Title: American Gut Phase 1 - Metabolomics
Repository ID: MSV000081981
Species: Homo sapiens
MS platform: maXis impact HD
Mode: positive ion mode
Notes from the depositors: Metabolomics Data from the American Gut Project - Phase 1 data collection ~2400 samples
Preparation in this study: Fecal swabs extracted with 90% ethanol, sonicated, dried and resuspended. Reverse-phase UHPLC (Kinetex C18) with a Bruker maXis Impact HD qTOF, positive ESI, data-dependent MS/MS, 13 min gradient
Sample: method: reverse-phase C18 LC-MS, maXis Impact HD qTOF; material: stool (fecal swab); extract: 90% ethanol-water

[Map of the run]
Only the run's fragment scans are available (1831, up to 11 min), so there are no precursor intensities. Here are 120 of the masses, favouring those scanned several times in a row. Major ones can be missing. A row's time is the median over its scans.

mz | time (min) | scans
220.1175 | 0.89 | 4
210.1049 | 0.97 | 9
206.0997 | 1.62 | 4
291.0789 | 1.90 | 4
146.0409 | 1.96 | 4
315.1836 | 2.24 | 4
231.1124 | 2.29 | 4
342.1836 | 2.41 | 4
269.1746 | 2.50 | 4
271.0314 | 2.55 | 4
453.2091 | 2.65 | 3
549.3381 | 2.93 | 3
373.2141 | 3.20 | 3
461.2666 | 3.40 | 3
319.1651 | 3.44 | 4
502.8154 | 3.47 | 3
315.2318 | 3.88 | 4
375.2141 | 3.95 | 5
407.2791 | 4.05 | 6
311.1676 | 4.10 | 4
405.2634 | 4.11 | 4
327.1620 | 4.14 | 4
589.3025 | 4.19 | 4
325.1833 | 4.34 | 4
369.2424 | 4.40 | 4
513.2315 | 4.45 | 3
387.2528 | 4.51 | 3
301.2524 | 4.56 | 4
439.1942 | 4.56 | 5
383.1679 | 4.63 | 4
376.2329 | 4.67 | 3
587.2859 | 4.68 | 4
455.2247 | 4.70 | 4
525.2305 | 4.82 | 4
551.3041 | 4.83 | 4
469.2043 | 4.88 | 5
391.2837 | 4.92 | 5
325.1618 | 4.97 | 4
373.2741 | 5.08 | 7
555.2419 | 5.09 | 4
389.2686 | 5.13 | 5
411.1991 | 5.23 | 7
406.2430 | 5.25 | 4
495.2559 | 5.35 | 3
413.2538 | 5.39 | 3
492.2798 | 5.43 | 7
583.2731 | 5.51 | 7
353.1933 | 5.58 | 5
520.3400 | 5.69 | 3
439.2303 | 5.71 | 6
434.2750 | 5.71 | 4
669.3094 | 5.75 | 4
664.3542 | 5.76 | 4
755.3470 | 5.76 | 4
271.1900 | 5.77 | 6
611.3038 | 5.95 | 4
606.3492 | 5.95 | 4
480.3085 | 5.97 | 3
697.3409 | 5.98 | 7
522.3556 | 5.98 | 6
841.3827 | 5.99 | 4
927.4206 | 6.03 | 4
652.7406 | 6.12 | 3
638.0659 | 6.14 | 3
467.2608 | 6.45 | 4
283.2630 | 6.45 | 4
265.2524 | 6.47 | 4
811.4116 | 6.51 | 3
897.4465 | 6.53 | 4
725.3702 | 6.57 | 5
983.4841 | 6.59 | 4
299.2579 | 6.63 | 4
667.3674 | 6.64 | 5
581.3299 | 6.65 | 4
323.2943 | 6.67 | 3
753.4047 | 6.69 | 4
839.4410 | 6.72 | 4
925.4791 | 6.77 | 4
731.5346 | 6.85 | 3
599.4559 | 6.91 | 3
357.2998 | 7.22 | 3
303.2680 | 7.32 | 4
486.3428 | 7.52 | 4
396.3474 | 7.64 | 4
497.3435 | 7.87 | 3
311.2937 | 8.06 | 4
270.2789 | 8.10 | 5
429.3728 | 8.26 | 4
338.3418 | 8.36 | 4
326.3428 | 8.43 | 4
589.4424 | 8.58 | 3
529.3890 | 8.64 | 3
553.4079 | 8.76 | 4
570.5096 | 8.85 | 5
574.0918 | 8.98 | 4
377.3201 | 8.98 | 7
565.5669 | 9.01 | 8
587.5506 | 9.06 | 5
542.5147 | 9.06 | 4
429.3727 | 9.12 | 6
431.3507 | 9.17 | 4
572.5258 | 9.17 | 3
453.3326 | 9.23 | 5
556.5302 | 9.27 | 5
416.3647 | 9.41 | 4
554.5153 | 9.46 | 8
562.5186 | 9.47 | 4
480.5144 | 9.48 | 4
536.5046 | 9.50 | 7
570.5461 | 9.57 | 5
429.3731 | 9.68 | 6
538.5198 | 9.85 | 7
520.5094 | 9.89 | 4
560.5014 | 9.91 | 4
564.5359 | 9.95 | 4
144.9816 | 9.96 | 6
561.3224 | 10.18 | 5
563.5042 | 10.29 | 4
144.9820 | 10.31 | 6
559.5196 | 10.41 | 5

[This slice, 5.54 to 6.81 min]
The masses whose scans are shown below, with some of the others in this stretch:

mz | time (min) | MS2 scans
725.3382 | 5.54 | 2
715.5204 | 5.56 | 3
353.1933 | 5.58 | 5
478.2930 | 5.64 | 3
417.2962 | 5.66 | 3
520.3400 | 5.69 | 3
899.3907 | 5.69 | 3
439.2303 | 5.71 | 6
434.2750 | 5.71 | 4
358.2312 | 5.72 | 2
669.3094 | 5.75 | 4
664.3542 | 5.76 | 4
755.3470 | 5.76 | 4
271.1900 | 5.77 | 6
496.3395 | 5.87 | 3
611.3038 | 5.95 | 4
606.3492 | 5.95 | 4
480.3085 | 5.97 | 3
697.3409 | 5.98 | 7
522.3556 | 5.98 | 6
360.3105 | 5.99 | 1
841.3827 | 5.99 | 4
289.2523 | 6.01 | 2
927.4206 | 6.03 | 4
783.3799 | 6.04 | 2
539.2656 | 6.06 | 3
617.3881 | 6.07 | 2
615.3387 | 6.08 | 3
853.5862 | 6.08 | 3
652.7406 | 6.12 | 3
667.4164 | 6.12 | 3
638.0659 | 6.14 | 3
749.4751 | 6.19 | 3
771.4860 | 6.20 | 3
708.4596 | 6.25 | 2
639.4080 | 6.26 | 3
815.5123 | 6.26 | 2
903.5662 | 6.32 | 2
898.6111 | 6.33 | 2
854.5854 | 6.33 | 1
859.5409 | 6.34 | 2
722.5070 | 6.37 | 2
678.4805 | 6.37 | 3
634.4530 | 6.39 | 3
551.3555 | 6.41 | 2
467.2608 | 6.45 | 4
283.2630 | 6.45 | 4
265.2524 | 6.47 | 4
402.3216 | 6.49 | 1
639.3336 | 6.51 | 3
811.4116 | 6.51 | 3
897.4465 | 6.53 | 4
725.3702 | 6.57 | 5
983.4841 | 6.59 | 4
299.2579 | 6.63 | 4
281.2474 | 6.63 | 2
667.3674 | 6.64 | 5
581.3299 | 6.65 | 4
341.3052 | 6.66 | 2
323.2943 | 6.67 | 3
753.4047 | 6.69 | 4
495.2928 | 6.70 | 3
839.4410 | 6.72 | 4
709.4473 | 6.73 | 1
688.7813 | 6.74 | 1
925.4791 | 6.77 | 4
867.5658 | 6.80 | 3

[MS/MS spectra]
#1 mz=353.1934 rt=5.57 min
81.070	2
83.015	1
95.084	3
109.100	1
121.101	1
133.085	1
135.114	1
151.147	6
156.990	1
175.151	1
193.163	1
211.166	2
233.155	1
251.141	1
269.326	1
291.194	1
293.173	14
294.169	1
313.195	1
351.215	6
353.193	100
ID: Likely formula C17H30O6 ([M+Na]+, ion C17H30NaO6+). Estimated probability 0.98.
Chance of each structure for C17H30O6 [M+Na]+:
(3,7-diacetyloxy-2,8-dimethylnonan-5-yl) acetate, CC(=O)OC(CC(OC(C)=O)C(C)C)CC(OC(C)=O)C(C)C (0.11)
2,2-bis(acetyloxymethyl)nonyl acetate, CCCCCCCC(COC(C)=O)(COC(C)=O)COC(C)=O (0.11)
not listed (0.78)
Peak formulas, by exact mass:
353.193 C17H30NaO6+ precursor
293.173 C17H25O4+
211.166 C11H24NaO2+
151.147 C11H19+
133.085 C6H13O3+
121.101 C9H13+
109.100 C8H13+
81.070 C6H9+

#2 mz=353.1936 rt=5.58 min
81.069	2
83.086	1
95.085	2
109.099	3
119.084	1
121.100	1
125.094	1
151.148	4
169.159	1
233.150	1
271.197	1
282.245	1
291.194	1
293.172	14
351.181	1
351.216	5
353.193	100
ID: Likely formula C17H30O6 ([M+Na]+, ion C17H30NaO6+). Estimated probability 0.98.
Chance of each structure for C17H30O6 [M+Na]+:
(3,7-diacetyloxy-2,8-dimethylnonan-5-yl) acetate, CC(=O)OC(CC(OC(C)=O)C(C)C)CC(OC(C)=O)C(C)C (0.11)
2,2-bis(acetyloxymethyl)nonyl acetate, CCCCCCCC(COC(C)=O)(COC(C)=O)COC(C)=O (0.11)
not listed (0.78)
Peak formulas, by exact mass:
353.193 C17H30NaO6+ precursor
293.172 C15H26NaO4+
233.150 C13H22NaO2+
169.159 C11H21O+
151.148 C11H19+
125.094 C6H14NaO+
95.085 C7H11+
83.086 C6H11+
81.069 C6H9+

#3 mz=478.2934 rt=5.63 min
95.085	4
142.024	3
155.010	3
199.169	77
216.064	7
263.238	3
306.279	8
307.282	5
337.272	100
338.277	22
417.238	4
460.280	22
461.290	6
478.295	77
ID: lysophosphatidylethanolamine; LPE 18:2; C23H44NO7P; [M+H]+.
Peak formulas, by exact mass:
478.295 C23H45NO7P+ precursor
460.280 C23H43NO6P+
417.238 C21H38O6P+
337.272 C21H37O3+
306.279 C20H36NO+
216.064 C12H10NO3+
199.169 C12H23O2+

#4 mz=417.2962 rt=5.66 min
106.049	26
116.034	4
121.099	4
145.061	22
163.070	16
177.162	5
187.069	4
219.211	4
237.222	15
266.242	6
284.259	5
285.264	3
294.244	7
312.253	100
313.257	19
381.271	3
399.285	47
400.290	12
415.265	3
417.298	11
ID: Likely formula C21H40N2O6 ([M+H]+, ion C21H41N2O6+). Estimated probability 0.98.
Chance of each structure for C21H40N2O6 [M+H]+:
CCCCCCCCCCCCCC(O)CC(=O)NCC(=O)NC(CO)C(=O)O (in silico) (0.20)
CC(C)CCCCCCCCCCC(O)CC(=O)NCC(=O)NC(CO)C(=O)O (in silico) (0.04)
not listed (0.76)
Peak formulas, by exact mass:
417.298 C21H41N2O6+ precursor
399.285 C21H39N2O5+
312.253 C18H34NO3+
284.259 C17H34NO2+
237.222 C16H29O+
145.061 C5H9N2O3+
106.049 C3H8NO3+

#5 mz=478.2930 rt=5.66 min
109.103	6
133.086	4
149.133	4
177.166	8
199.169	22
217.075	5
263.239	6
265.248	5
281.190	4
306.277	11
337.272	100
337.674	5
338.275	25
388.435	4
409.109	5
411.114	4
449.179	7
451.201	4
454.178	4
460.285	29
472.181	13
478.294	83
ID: Level 3: LPE 18:2 | C23H44NO7P | [M+H]+.
Peak formulas, by exact mass:
478.294 C23H45NO7P+ precursor
337.272 C21H37O3+
306.277 C20H36NO+
281.190 C20H25O+
199.169 C12H23O2+
149.133 C11H17+
133.086 C6H13O3+

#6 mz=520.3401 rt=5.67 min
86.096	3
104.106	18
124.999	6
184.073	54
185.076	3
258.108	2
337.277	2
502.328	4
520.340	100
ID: Lipid: LPC 18:2 (C26H50NO7P, [M+H]+).
Peak formulas, by exact mass:
520.340 C26H51NO7P+ precursor
502.328 C26H49NO6P+
184.073 C5H15NO4P+
124.999 C2H6O4P+
104.106 C5H14NO+
86.096 C5H12N+

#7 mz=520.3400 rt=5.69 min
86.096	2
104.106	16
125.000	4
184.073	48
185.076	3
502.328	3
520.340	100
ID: [M+H]+ of LPC 18:2, C26H50NO7P (rule-based lipid annotation).
Peak formulas, by exact mass:
520.340 C26H51NO7P+ precursor
502.328 C26H49NO6P+
184.073 C5H15NO4P+
125.000 C2H6O4P+
104.106 C5H14NO+

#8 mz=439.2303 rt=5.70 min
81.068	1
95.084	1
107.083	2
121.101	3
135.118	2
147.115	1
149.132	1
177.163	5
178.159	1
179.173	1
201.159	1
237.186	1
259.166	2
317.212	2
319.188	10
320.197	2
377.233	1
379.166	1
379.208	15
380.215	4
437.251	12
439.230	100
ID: Likely formula C21H36O8 ([M+Na]+, ion C21H36NaO8+). Estimated probability 0.97.
Peak formulas, by exact mass:
439.230 C21H36NaO8+ precursor
379.208 C19H32NaO6+
320.197 C19H28O4+•
319.188 C17H28NaO4+
259.166 C15H24NaO2+
177.163 C13H21+
149.132 C11H17+
121.101 C9H13+
95.084 C7H11+

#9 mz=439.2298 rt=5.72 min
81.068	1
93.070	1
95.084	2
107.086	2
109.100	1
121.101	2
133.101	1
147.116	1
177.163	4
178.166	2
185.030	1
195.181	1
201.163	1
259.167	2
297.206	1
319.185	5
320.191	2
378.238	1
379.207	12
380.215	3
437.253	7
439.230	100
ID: Likely formula C21H36O8 ([M+Na]+, ion C21H36NaO8+). Estimated probability 0.98.
Peak formulas, by exact mass:
439.230 C21H36NaO8+ precursor
379.207 C19H32NaO6+
319.185 C17H28NaO4+
297.206 C17H29O4+
259.167 C15H24NaO2+
201.163 C15H21+
177.163 C13H21+
147.116 C11H15+
133.101 C10H13+
121.101 C9H13+
109.100 C8H13+
107.086 C8H11+
93.070 C7H9+

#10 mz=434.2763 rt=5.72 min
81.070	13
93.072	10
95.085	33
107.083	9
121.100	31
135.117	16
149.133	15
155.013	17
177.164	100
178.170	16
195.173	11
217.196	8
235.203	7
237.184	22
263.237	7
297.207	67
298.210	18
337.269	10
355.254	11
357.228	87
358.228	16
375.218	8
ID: Appears at about the same time as scan 8, and the two masses fit one molecule, C21H36O8, as [M+Na]+ there and [M+NH4]+ here. That would make the ion C21H40NO8+.
Peak formulas, by exact mass:
357.228 C19H33O6+
297.207 C20H27NO+•
263.237 C18H31O+
237.184 C15H25O2+
195.173 C13H23O+
177.164 C13H21+
135.117 C10H15+
121.100 C9H13+
95.085 C7H11+
81.070 C6H9+

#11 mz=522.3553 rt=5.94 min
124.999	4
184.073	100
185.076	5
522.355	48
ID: Ion formula C26H53NO7P+; adduct and structure open. Estimated probability 1.00.
Peak formulas, by exact mass:
522.355 C26H53NO7P+ precursor
184.073 C5H15NO4P+
124.999 C2H6O4P+

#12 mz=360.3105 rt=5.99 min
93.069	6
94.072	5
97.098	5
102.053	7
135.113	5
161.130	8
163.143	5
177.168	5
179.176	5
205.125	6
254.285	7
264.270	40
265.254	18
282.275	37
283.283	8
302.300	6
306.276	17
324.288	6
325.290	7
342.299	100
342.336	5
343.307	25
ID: Precursor loses H2O to 342.299. Low-mass fragments fit 93.069 C7H9+.

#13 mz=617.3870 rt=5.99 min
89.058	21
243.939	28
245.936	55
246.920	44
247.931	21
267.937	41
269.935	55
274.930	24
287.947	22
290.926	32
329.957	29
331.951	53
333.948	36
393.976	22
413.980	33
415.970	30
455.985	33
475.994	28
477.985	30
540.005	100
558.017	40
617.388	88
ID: Ion formula probably C30H58NaO11+. The call may need more than this one scan. Some main peaks are unassigned, so the spectrum may be mixed.

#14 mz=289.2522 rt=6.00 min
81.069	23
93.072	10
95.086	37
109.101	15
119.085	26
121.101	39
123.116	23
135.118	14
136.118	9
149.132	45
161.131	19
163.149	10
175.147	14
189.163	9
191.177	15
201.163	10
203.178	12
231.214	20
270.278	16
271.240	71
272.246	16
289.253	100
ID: Ion formula C20H33O+; adduct and structure open. Estimated probability 1.00.
Peak formulas, by exact mass:
289.253 C20H33O+ precursor
271.240 C20H31+
203.178 C15H23+
201.163 C15H21+
189.163 C14H21+
175.147 C13H19+
163.149 C12H19+
149.132 C11H17+
123.116 C9H15+
121.101 C9H13+
119.085 C9H11+
109.101 C8H13+
95.086 C7H11+
81.069 C6H9+

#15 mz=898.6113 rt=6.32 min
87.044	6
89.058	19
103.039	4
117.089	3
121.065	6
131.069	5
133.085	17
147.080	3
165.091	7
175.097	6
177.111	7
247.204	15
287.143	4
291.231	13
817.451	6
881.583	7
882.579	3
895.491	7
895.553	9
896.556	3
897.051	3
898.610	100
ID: Likely formula C45H84O16 ([M+NH4]+, ion C45H88NO16+). Estimated probability 0.75.
Chance of each structure for C45H84O16 [M+NH4]+:
CCCCCCCCCc1ccc(OCCOCCOCCOCCOCCOCCOCCOCCOCCOCCOCCOCCOCCOCCOCCO)cc1 (0.19)
CCCCCCC(C)(C)c1ccc(OCCOCCOCCOCCOCCOCCOCCOCCOCCOCCOCCOCCOCCOCCOCCO)cc1 (0.11)
not listed (0.70)
Peak formulas, by exact mass:
898.610 C45H88NO16+ precursor
882.579 C44H84NO16+
881.583 C45H85O16+
291.231 C19H31O2+
287.143 C21H19O+
247.204 C17H27O+
177.111 C8H17O4+
175.097 C8H15O4+
165.091 C10H13O2+
147.080 C10H11O+
133.085 C6H13O3+
121.065 C8H9O+
103.039 C4H7O3+
87.044 C4H7O2+

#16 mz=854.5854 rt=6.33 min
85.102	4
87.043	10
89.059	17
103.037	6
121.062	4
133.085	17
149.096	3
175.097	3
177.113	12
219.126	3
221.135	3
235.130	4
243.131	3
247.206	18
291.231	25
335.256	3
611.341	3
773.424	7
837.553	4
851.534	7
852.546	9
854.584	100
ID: Tentatively CCCCCCCCCc1ccc(OCCOCCOCCOCCOCCOCCOCCOCCOCCOCCOCCOCCOCCOCCO)cc1 (C43H80O15, [M+NH4]+). A better scan would help confirm this. Estimated probability 0.62.
Chance of each structure for C43H80O15 [M+NH4]+:
CCCCCCCCCc1ccc(OCCOCCOCCOCCOCCOCCOCCOCCOCCOCCOCCOCCOCCOCCO)cc1 (0.62)
not listed (0.38)
Peak formulas, by exact mass:
854.584 C43H84NO15+ precursor
837.553 C43H81O15+
335.256 C21H35O3+
291.231 C19H31O2+
175.097 C8H15O4+
149.096 C10H13O+
133.085 C6H13O3+
89.059 C4H9O2+
87.043 C4H7O2+
85.102 C6H13+

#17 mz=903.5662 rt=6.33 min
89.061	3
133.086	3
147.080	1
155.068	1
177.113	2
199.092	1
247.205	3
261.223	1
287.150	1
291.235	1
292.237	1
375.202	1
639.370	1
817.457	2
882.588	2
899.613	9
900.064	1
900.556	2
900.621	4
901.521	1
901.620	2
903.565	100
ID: Comes out with scan 15, and together they fit one molecule, C45H84O16, as [M+NH4]+ there and [M+Na]+ here. That would make the ion C45H84NaO16+.

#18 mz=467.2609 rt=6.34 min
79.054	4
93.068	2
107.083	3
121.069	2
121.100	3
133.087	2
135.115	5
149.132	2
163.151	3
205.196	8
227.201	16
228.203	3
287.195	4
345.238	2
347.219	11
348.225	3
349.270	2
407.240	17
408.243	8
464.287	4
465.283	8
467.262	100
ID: Ion formula probably C23H40NaO8+. A better scan would help confirm this. Estimated probability 0.88.
Peak formulas, by exact mass:
467.262 C23H40NaO8+ precursor
407.240 C21H36NaO6+
349.270 C20H38NaO3+
347.219 C19H32NaO4+
345.238 C20H34NaO3+
227.201 C14H27O2+
149.132 C11H17+
121.100 C9H13+
79.054 C6H7+

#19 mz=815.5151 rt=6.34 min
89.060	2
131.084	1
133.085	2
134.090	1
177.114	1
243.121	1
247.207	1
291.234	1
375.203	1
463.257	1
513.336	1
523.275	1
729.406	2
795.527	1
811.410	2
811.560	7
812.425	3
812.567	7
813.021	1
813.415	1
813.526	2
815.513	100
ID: Ion formula probably C41H76NaO14+. Another ion of the same compound would help confirm this.

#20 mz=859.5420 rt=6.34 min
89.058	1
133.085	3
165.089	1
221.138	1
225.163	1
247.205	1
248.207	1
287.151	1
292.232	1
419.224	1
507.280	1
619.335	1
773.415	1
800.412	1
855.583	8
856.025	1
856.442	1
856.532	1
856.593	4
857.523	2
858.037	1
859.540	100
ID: Elutes with scan 16, and the two masses fit one molecule, C43H80O15, as [M+NH4]+ there and [M+Na]+ here. The ion is then C43H80NaO15+.

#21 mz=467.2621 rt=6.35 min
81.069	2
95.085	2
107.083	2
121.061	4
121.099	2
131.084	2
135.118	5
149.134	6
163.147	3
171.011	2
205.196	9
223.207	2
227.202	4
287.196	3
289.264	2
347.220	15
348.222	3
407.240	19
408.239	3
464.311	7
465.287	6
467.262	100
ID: Ion formula probably C23H40NaO8+.

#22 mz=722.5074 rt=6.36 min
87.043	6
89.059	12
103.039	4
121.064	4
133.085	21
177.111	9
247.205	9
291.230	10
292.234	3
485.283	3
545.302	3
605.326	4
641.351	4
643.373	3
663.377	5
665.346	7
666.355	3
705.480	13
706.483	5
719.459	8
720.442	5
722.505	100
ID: Tentatively CCCCCCCCCc1ccc(OCCOCCOCCOCCOCCOCCOCCOCCOCCOCCOCCO)cc1 (C37H68O12, [M+NH4]+). Estimated probability 0.65.
Chance of each structure for C37H68O12 [M+NH4]+:
CCCCCCCCCc1ccc(OCCOCCOCCOCCOCCOCCOCCOCCOCCOCCOCCO)cc1 (0.65)
not listed (0.35)
Peak formulas, by exact mass:
722.505 C37H72NO12+ precursor
291.230 C19H31O2+
247.205 C17H27O+
177.111 C8H17O4+
133.085 C6H13O3+
121.064 C8H9O+
103.039 C4H7O3+
89.059 C4H9O2+
87.043 C4H7O2+

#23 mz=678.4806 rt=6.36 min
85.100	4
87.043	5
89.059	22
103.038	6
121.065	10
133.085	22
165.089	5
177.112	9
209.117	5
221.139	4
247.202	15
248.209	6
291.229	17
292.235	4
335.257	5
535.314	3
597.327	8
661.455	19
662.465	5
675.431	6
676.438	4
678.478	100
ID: Ion formula C35H68NO11+; adduct and structure open. A better scan would help confirm this.

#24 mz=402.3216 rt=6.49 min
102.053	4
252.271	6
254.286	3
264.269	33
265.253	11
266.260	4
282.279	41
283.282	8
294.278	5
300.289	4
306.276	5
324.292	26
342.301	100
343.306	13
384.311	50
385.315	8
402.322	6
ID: Likely formula C22H43NO5 ([M+H]+, ion C22H44NO5+). Estimated probability 0.99.
Chance of each structure for C22H43NO5 [M+H]+:
CCCCCCCCCCCCCCC(OC(C)=O)C(O)C(CO)NC(C)=O (0.14)
CCCCCCCCCCCCCCC(O)C(OC(C)=O)C(CO)NC(C)=O (0.05)
not listed (0.81)
Peak formulas, by exact mass:
402.322 C22H44NO5+ precursor
384.311 C22H42NO4+
342.301 C20H40NO3+
294.278 C19H36NO+
282.279 C18H36NO+
264.269 C18H34N+

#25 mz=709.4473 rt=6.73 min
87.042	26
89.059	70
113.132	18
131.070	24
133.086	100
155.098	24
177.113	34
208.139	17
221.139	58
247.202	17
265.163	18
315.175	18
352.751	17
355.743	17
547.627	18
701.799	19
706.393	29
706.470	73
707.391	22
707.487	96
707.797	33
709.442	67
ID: Low-mass fragments fit 133.086 C6H13O3+, 131.070 C6H11O3+, 113.132 C8H17+.

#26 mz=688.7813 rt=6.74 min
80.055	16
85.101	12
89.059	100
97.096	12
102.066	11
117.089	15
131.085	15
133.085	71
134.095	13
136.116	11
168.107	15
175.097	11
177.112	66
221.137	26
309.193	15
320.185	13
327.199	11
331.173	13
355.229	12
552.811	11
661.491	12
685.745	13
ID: Low-mass fragments fit 131.085 C10H11+, 102.066 C3H8N3O+, 85.101 C6H13+.

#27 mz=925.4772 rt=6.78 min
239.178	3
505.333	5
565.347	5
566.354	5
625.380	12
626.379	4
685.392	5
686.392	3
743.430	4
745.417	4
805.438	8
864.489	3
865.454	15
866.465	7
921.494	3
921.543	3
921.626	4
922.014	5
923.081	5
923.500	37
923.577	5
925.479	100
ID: Ion formula probably C45H74NaO18+. A better scan would help confirm this. Estimated probability 0.81.
Peak formulas, by exact mass:
925.479 C45H74NaO18+ precursor
866.465 C45H70O16+•
865.454 C43H70NaO16+
805.438 C43H65O14+
743.430 C40H64NaO11+
685.392 C37H58NaO10+
625.380 C30H57O13+
566.354 C33H51NaO6+•
565.347 C33H50NaO6+
505.333 C24H50NaO9+
239.178 C18H23+

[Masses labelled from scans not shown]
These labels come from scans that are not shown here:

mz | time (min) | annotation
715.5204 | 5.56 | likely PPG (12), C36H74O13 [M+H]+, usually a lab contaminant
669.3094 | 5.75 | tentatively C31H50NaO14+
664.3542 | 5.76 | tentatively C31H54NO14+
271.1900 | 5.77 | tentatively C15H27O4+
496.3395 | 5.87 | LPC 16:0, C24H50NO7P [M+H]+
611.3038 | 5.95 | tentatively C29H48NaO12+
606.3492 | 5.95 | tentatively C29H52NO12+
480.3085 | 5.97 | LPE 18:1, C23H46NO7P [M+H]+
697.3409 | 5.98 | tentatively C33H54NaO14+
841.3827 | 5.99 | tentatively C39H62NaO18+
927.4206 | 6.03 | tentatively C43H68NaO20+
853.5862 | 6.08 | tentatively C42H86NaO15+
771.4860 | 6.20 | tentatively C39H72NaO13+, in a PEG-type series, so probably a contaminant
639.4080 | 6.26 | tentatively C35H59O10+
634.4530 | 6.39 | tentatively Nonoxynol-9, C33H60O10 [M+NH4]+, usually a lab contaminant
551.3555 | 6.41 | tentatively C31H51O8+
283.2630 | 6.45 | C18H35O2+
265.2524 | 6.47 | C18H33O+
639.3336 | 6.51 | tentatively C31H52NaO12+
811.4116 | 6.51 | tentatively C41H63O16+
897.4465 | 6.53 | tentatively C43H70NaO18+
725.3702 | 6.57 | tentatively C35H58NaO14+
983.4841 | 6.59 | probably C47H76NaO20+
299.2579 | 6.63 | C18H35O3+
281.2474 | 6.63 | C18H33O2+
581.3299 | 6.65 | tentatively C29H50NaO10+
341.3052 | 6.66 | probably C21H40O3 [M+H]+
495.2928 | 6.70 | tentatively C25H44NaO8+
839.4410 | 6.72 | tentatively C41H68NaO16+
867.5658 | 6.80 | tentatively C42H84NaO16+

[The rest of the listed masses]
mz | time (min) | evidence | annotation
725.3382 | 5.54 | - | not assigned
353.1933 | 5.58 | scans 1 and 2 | probably C17H30O6 [M+Na]+
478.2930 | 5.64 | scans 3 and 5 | LPE 18:2, C23H44NO7P [M+H]+
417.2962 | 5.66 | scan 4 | probably C21H40N2O6 [M+H]+
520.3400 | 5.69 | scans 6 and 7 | LPC 18:2, C26H50NO7P [M+H]+
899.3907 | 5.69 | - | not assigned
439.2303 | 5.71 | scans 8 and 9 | probably C21H36O8 [M+Na]+
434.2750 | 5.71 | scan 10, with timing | probably [M+NH4]+ of the molecule that gives 439.2303 (C21H36O8)
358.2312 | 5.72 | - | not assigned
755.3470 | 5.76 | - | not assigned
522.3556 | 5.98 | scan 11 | C26H53NO7P+
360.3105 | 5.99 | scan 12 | not assigned
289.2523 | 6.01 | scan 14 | C20H33O+
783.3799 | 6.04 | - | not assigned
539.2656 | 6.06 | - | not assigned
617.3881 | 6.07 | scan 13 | tentatively C30H58NaO11+ (the spectrum may be mixed)
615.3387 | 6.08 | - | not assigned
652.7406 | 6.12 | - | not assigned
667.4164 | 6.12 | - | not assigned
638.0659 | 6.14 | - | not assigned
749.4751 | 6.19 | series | probably an ethoxylated polymer, one of a series with steps of C2H4O
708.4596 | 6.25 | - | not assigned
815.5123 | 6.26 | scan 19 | tentatively C41H76NaO14+, in a PEG-type series, so probably a contaminant
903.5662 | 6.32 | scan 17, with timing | probably [M+Na]+ of the molecule that gives 898.6111 (C45H84O16), in a PEG-type series, so probably a contaminant
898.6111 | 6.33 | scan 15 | probably C45H84O16 [M+NH4]+, in a PEG-type series, so probably a contaminant
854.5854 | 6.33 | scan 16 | tentatively CCCCCCCCCc1ccc(OCCOCCOCCOCCOCCOCCOCCOCCOCCOCCOCCOCCOCCOCCO)cc1, C43H80O15 [M+NH4]+, usually a lab contaminant
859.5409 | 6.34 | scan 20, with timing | probably [M+Na]+ of the molecule that gives 854.5854 (C43H80O15), usually a lab contaminant
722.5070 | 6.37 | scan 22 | tentatively CCCCCCCCCc1ccc(OCCOCCOCCOCCOCCOCCOCCOCCOCCOCCOCCO)cc1, C37H68O12 [M+NH4]+, usually a lab contaminant
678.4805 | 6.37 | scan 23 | probably C35H68NO11+, in a PEG-type series, so probably a contaminant
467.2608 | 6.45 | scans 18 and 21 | tentatively C23H40NaO8+
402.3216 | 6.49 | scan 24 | probably C22H43NO5 [M+H]+
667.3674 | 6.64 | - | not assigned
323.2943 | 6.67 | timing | probably [M+H-H2O]+ of the molecule that gives 341.3052 (C21H40O3)
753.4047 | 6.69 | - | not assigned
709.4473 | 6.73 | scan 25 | not assigned
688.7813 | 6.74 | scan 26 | not assigned
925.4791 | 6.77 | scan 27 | tentatively C45H74NaO18+

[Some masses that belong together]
- At 5.71 min, 2 masses probably come from one molecule, C21H36O8: 439.2303 [M+Na]+ and 434.2750 [M+NH4]+.
- At 6.33 min, 2 masses probably come from one molecule, C45H84O16, in a PEG-type series, so probably a contaminant: 898.6111 [M+NH4]+ and 903.5662 [M+Na]+.
- At 6.33 min, 2 masses probably come from one molecule, tentatively CCCCCCCCCc1ccc(OCCOCCOCCOCCOCCOCCOCCOCCOCCOCCOCCOCCOCCOCCO)cc1 (C43H80O15), usually a lab contaminant: 854.5854 [M+NH4]+ and 859.5409 [M+Na]+.
- At 6.66 min, 2 masses probably come from one molecule, C21H40O3: 341.3052 [M+H]+ and 323.2943 [M+H-H2O]+.